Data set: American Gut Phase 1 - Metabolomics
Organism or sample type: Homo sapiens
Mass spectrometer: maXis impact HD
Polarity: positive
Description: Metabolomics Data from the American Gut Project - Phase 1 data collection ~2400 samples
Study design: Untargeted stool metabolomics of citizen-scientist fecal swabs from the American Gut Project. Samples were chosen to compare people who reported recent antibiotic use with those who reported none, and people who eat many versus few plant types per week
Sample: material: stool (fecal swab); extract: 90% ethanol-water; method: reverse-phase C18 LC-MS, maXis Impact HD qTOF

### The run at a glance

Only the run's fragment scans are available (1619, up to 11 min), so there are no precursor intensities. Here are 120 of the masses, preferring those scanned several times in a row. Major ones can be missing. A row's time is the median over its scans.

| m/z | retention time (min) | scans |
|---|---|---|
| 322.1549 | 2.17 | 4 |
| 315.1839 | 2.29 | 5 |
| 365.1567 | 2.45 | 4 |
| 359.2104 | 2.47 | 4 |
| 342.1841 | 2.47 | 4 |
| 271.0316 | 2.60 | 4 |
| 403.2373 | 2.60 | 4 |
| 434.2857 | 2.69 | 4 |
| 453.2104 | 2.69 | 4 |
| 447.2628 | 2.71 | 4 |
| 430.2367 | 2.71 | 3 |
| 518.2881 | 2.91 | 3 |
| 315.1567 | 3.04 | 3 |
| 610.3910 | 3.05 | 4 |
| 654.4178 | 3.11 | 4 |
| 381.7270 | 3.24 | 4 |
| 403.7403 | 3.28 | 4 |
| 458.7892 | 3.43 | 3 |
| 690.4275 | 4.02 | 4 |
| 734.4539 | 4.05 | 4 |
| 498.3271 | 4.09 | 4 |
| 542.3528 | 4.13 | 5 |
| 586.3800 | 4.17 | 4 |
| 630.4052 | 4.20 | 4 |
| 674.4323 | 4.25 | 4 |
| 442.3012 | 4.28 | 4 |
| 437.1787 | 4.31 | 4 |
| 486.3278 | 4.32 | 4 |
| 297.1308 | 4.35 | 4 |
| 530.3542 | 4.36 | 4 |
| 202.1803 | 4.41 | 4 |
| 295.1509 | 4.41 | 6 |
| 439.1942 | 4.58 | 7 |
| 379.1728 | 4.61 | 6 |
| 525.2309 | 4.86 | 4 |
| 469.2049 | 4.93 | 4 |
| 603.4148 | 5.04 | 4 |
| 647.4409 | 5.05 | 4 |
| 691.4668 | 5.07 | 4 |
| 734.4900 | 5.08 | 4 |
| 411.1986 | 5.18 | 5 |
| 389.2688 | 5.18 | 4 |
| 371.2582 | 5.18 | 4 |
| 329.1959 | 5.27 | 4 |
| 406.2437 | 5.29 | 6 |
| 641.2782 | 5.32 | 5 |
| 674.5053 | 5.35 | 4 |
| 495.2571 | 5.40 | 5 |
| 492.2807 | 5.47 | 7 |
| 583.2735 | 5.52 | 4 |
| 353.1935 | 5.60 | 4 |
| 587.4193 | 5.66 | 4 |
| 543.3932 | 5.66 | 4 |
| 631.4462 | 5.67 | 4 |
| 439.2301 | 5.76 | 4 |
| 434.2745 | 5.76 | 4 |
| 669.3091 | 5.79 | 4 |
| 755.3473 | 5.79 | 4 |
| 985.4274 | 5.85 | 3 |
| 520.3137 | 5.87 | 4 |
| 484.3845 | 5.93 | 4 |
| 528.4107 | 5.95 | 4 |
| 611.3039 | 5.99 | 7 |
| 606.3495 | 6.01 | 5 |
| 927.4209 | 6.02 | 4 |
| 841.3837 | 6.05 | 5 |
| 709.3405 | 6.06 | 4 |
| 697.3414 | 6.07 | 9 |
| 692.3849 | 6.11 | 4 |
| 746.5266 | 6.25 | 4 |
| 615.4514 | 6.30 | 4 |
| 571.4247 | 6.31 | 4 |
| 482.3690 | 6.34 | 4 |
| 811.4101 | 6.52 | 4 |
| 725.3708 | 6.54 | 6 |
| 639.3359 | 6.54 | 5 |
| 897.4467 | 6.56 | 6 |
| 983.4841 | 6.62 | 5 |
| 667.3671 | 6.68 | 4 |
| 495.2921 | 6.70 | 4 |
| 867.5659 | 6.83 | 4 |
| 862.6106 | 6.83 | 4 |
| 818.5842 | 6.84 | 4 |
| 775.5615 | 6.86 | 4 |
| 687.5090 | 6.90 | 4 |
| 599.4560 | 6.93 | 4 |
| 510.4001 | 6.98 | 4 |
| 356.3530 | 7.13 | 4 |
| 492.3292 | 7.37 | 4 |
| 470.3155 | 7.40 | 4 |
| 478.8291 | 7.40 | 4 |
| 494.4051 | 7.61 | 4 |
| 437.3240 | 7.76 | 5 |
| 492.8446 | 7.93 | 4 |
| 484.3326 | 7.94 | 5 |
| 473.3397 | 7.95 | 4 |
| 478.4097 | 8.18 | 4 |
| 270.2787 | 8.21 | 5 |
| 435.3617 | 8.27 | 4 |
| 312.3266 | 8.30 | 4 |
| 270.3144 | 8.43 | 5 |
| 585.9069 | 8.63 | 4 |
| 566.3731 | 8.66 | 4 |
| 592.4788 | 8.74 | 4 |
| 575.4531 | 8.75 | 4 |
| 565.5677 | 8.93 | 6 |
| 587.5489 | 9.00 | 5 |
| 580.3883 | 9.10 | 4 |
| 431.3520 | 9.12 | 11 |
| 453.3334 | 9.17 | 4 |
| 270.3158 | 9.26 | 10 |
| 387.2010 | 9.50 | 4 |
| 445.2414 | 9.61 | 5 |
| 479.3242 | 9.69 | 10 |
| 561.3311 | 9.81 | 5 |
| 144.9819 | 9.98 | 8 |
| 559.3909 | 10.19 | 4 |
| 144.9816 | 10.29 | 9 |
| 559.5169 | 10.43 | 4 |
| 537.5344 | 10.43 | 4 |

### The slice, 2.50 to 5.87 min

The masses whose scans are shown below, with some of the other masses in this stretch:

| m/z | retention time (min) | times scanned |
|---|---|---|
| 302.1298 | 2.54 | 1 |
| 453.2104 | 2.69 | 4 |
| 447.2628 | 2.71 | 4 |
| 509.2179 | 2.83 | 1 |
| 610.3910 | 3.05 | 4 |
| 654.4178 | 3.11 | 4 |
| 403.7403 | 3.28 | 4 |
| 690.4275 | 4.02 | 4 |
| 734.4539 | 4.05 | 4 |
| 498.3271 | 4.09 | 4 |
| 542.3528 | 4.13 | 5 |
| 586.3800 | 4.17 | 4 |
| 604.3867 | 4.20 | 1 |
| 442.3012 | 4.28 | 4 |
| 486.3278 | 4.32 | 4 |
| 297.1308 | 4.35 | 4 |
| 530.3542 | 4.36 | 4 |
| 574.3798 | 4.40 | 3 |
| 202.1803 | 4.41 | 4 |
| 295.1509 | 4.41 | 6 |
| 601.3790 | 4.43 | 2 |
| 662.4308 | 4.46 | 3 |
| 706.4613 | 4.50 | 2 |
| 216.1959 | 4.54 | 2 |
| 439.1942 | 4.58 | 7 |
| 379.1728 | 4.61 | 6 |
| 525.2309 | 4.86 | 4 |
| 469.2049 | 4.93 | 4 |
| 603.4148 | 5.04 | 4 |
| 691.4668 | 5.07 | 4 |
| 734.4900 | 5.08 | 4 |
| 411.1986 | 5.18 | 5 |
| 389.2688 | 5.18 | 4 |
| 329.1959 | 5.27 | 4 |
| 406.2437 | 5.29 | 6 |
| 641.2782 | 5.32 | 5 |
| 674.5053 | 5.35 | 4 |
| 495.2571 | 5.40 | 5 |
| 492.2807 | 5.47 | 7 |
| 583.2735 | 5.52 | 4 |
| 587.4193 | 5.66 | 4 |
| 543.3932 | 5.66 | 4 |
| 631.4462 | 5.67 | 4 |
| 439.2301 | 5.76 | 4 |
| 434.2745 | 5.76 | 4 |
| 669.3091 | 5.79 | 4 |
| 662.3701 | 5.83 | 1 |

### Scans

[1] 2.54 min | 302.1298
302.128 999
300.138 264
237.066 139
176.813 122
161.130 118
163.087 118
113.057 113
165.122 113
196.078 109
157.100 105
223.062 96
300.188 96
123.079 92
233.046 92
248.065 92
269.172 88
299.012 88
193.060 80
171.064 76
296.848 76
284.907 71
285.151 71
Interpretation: Tentative composition C16H17FN3O2+. This ion alone may not settle the call.

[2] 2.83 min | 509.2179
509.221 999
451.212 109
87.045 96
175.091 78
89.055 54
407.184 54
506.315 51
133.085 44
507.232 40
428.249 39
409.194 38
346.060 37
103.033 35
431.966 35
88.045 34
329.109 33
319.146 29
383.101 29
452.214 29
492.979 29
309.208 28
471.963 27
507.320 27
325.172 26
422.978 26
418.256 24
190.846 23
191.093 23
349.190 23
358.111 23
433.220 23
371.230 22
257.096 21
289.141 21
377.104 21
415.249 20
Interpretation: Tentative composition C30H29N4O4+.

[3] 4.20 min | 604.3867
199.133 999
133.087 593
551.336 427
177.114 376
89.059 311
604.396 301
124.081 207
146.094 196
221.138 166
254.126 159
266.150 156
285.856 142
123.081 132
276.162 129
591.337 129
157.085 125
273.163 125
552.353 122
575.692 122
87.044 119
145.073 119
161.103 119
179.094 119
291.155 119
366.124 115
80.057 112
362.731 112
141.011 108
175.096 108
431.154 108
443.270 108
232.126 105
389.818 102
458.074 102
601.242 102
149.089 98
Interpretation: Small ions: 123.081 C8H11O+, 89.059 C4H9O2+, 87.044 C4H7O2+. Often a marker: 89.059 (polyethylene glycol unit); isomers are possible.

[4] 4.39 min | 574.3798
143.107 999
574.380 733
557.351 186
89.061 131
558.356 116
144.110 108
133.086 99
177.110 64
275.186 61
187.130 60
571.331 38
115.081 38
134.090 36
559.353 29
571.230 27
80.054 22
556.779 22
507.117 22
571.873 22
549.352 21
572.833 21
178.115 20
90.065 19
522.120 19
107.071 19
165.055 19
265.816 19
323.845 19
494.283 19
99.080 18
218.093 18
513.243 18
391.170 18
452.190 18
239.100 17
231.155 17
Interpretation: Ion formula C26H56NO12+; adduct and structure open. A better scan would help confirm this.
Fragment ions: 574.380 = precursor; 557.351 = C26H53O12+ (loss of NH3); 275.186 = C14H27O5+; 143.107 = C8H15O2+

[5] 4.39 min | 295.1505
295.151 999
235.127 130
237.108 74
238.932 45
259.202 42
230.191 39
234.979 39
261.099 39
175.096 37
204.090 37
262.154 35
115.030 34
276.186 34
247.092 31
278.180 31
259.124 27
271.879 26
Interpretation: Tentative composition C14H24NaO5+. A better scan would help confirm this.

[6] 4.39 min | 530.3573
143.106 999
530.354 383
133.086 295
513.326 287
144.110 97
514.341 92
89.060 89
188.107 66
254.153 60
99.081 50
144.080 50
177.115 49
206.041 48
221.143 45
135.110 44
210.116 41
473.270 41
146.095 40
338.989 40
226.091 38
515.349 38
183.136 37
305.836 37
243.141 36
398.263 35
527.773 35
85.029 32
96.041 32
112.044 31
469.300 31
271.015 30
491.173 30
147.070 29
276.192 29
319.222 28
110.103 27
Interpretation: [M+NH4]+ of C24H48O11; best candidate, uncertain: CCCCCC(=O)OCCOCCOCCOCCOCCOCCOCCOCCOCCO.
Candidates for C24H48O11 [M+NH4]+, with the chance of each: 66% CCCCCC(=O)OCCOCCOCCOCCOCCOCCOCCOCCOCCO; 34% something else
Fragment ions: 530.354 = precursor; 513.326 = C24H49O11+ (loss of NH3); 254.153 = C17H20NO+; 188.107 = C12H14NO+; 143.106 = C8H15O2+; 99.081 = C6H11O+; 89.060 = C4H9O2+

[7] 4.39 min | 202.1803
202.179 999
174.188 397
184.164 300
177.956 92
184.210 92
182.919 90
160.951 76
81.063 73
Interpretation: Ion formula C11H24NO2+; adduct and structure open.

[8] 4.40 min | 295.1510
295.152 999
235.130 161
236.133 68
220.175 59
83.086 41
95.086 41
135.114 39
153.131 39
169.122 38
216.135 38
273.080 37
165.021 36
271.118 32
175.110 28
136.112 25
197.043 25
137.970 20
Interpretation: Tentative composition C14H24NaO5+.
Candidates for C14H24O5 [M+Na]+, with the chance of each: 14% CC(=O)OC1CC(C(C)(C)O)C(OC(C)=O)CC1C; 86% something else
Fragment ions: 295.152 = precursor; 235.130 = C12H20NaO3+ (loss of C2H4O2); 197.043 = C7H10NaO5+ (loss of C7H14); 175.110 = C10H16NaO+; 169.122 = C10H17O2+; 95.086 = C7H11+; 83.086 = C6H11+

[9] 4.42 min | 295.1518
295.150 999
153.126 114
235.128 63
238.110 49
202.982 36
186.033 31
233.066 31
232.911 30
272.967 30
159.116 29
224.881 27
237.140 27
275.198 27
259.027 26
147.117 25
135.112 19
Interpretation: Ion formula C14H24NaO5+; adduct and structure open. A better scan would help confirm this.

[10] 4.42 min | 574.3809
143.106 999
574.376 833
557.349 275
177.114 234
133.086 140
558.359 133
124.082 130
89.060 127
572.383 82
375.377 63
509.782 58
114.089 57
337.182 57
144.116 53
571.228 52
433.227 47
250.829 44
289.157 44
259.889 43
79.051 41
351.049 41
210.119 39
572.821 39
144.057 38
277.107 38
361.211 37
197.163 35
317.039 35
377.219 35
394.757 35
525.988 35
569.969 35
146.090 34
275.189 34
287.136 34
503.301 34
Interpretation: Tentative composition C26H56NO12+.
Fragment ions: 574.376 = precursor; 557.349 = C26H53O12+ (loss of NH3); 433.227 = C17H37O12+; 289.157 = C21H21O+; 143.106 = C8H15O2+; 89.060 = C4H9O2+

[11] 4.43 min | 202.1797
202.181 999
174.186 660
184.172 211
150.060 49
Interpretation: C11H24NO2+; most likely C11H23NO2 as [M+H]+. No structure assigned.
Fragment ions: 202.181 = precursor; 174.186 = C10H24NO+ (loss of CO)

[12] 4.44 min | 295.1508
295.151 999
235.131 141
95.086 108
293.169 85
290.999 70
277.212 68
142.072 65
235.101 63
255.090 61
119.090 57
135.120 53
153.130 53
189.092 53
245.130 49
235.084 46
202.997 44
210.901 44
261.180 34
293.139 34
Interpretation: Ion formula C14H24NaO5+; adduct and structure open. A better scan would help confirm this.

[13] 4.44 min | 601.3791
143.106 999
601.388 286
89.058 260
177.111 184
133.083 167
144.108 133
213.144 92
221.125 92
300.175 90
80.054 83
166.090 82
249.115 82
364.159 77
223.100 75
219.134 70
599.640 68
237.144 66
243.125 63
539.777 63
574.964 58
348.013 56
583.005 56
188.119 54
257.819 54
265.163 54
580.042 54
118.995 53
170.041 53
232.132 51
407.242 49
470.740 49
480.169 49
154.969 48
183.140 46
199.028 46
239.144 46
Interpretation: Tentative composition C28H57O13+. A better scan would help confirm this.
Fragment ions: 265.163 = C12H25O6+; 143.106 = C8H15O2+

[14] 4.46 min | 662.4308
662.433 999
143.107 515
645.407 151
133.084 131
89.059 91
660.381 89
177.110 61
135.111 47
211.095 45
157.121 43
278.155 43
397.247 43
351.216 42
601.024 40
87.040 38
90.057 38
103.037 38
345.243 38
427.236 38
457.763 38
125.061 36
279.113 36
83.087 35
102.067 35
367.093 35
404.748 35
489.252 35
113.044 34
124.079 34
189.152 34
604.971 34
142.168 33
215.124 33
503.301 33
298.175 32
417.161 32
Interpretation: Ion formula C30H64NO14+; adduct and structure open. A better scan would help confirm this.
Fragment ions: 662.433 = precursor; 645.407 = C30H61O14+ (loss of NH3); 489.252 = C20H41O13+; 351.216 = C20H31O5+; 345.243 = C22H33O3+; 278.155 = C19H20NO+; 211.095 = C11H15O4+; 157.121 = C9H17O2+; 143.107 = C8H15O2+; 89.059 = C4H9O2+

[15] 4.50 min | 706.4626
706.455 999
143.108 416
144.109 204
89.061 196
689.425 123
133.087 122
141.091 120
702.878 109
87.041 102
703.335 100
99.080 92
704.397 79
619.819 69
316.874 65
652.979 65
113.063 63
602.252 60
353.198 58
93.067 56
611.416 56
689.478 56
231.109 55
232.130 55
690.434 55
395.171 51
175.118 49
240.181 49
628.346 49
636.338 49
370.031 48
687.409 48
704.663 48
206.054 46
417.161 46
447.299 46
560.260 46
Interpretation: Tentative composition C32H68NO15+. A better scan would help confirm this.

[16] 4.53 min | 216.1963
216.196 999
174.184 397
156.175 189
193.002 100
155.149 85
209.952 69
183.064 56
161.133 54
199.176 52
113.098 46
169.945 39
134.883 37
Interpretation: Ion formula C12H26NO2+; adduct and structure open. A better scan would help confirm this.

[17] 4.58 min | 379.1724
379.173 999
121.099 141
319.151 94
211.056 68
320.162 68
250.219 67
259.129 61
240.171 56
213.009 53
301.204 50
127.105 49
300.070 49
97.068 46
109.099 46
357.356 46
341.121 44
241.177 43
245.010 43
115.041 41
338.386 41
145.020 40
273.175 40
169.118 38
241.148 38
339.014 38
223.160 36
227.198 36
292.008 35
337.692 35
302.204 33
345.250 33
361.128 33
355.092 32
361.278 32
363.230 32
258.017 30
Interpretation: Tentative composition C18H28NaO7+.

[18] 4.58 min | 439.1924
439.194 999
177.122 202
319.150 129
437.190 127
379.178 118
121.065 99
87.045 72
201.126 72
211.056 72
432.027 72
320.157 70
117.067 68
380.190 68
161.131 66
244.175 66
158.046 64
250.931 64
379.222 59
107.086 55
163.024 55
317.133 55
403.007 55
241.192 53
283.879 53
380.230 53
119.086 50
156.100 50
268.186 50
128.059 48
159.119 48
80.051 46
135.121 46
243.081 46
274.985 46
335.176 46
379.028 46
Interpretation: Tentative composition C20H32NaO9+. A better scan would help confirm this.

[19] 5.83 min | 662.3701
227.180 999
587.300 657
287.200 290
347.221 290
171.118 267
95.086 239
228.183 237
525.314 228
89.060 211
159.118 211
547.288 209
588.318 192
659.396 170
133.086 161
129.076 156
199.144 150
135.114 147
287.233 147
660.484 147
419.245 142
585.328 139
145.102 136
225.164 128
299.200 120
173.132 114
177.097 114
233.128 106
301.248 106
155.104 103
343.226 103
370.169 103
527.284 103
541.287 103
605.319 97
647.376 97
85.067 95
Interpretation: Small ions: 173.132 C13H17+, 89.060 C4H9O2+. Often a marker: 89.060 (polyethylene glycol unit); isomers are possible.

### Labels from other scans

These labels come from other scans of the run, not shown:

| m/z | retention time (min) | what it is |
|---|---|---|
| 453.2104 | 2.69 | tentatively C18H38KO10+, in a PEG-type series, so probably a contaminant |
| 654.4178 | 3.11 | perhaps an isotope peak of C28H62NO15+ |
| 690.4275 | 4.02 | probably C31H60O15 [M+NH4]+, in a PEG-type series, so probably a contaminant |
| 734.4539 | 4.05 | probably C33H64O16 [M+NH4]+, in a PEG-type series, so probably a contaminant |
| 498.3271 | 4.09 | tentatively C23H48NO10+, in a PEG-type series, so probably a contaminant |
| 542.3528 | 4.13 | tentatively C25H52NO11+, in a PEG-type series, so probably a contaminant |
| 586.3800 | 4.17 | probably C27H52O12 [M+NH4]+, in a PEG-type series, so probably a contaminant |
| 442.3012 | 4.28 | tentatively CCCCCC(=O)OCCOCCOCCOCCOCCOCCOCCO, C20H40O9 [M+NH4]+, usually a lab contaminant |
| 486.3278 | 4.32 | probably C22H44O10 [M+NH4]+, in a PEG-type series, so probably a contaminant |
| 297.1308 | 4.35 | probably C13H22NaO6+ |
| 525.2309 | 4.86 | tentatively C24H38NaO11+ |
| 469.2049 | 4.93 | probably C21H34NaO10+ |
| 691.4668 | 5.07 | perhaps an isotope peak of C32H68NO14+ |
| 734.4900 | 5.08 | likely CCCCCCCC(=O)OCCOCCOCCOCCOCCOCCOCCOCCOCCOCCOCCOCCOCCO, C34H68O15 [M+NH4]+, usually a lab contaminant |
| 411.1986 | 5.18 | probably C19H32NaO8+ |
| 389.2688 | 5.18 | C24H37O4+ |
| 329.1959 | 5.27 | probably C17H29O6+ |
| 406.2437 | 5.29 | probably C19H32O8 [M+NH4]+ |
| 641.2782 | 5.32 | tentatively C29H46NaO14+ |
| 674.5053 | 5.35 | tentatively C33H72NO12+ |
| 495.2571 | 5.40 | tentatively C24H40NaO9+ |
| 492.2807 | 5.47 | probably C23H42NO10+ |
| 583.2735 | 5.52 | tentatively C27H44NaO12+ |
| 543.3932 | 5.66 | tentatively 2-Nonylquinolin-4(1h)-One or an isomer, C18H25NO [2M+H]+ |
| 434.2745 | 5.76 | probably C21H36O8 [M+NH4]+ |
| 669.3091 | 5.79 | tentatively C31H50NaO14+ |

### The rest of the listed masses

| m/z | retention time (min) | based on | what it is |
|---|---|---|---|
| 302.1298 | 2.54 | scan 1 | tentatively C16H17FN3O2+ |
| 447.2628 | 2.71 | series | probably an ethoxylated polymer, one of a series with steps of C2H4O |
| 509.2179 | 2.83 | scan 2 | tentatively C30H29N4O4+ |
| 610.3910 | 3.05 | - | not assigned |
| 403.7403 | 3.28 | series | probably an ethoxylated polymer, one of a series with steps of C2H4O |
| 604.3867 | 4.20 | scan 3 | not assigned |
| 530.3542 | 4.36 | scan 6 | tentatively CCCCCC(=O)OCCOCCOCCOCCOCCOCCOCCOCCOCCO, C24H48O11 [M+NH4]+, usually a lab contaminant |
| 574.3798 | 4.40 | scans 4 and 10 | probably C26H56NO12+, in a PEG-type series, so probably a contaminant |
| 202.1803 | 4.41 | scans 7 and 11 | probably C11H23NO2 [M+H]+ |
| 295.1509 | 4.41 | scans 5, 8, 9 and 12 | tentatively C14H24NaO5+ |
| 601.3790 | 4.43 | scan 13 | tentatively C28H57O13+ |
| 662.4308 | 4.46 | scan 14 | probably C30H64NO14+ |
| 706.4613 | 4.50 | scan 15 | tentatively C32H68NO15+ |
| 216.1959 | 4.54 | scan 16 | probably C12H26NO2+ |
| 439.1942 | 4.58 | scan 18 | tentatively C20H32NaO9+ |
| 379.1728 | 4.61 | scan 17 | tentatively C18H28NaO7+ |
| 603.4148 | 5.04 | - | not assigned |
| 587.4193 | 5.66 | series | probably an ethoxylated polymer, one of a series with steps of C2H4O |
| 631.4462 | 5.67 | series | probably an ethoxylated polymer, one of a series with steps of C2H4O |
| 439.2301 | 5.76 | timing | probably [M+Na]+ of the molecule that gives 434.2745 (C21H36O8) |
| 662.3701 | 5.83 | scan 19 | not assigned |

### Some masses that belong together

- At 5.76 min, 2 masses probably come from one molecule, C21H36O8: 434.2745 [M+NH4]+ and 439.2301 [M+Na]+.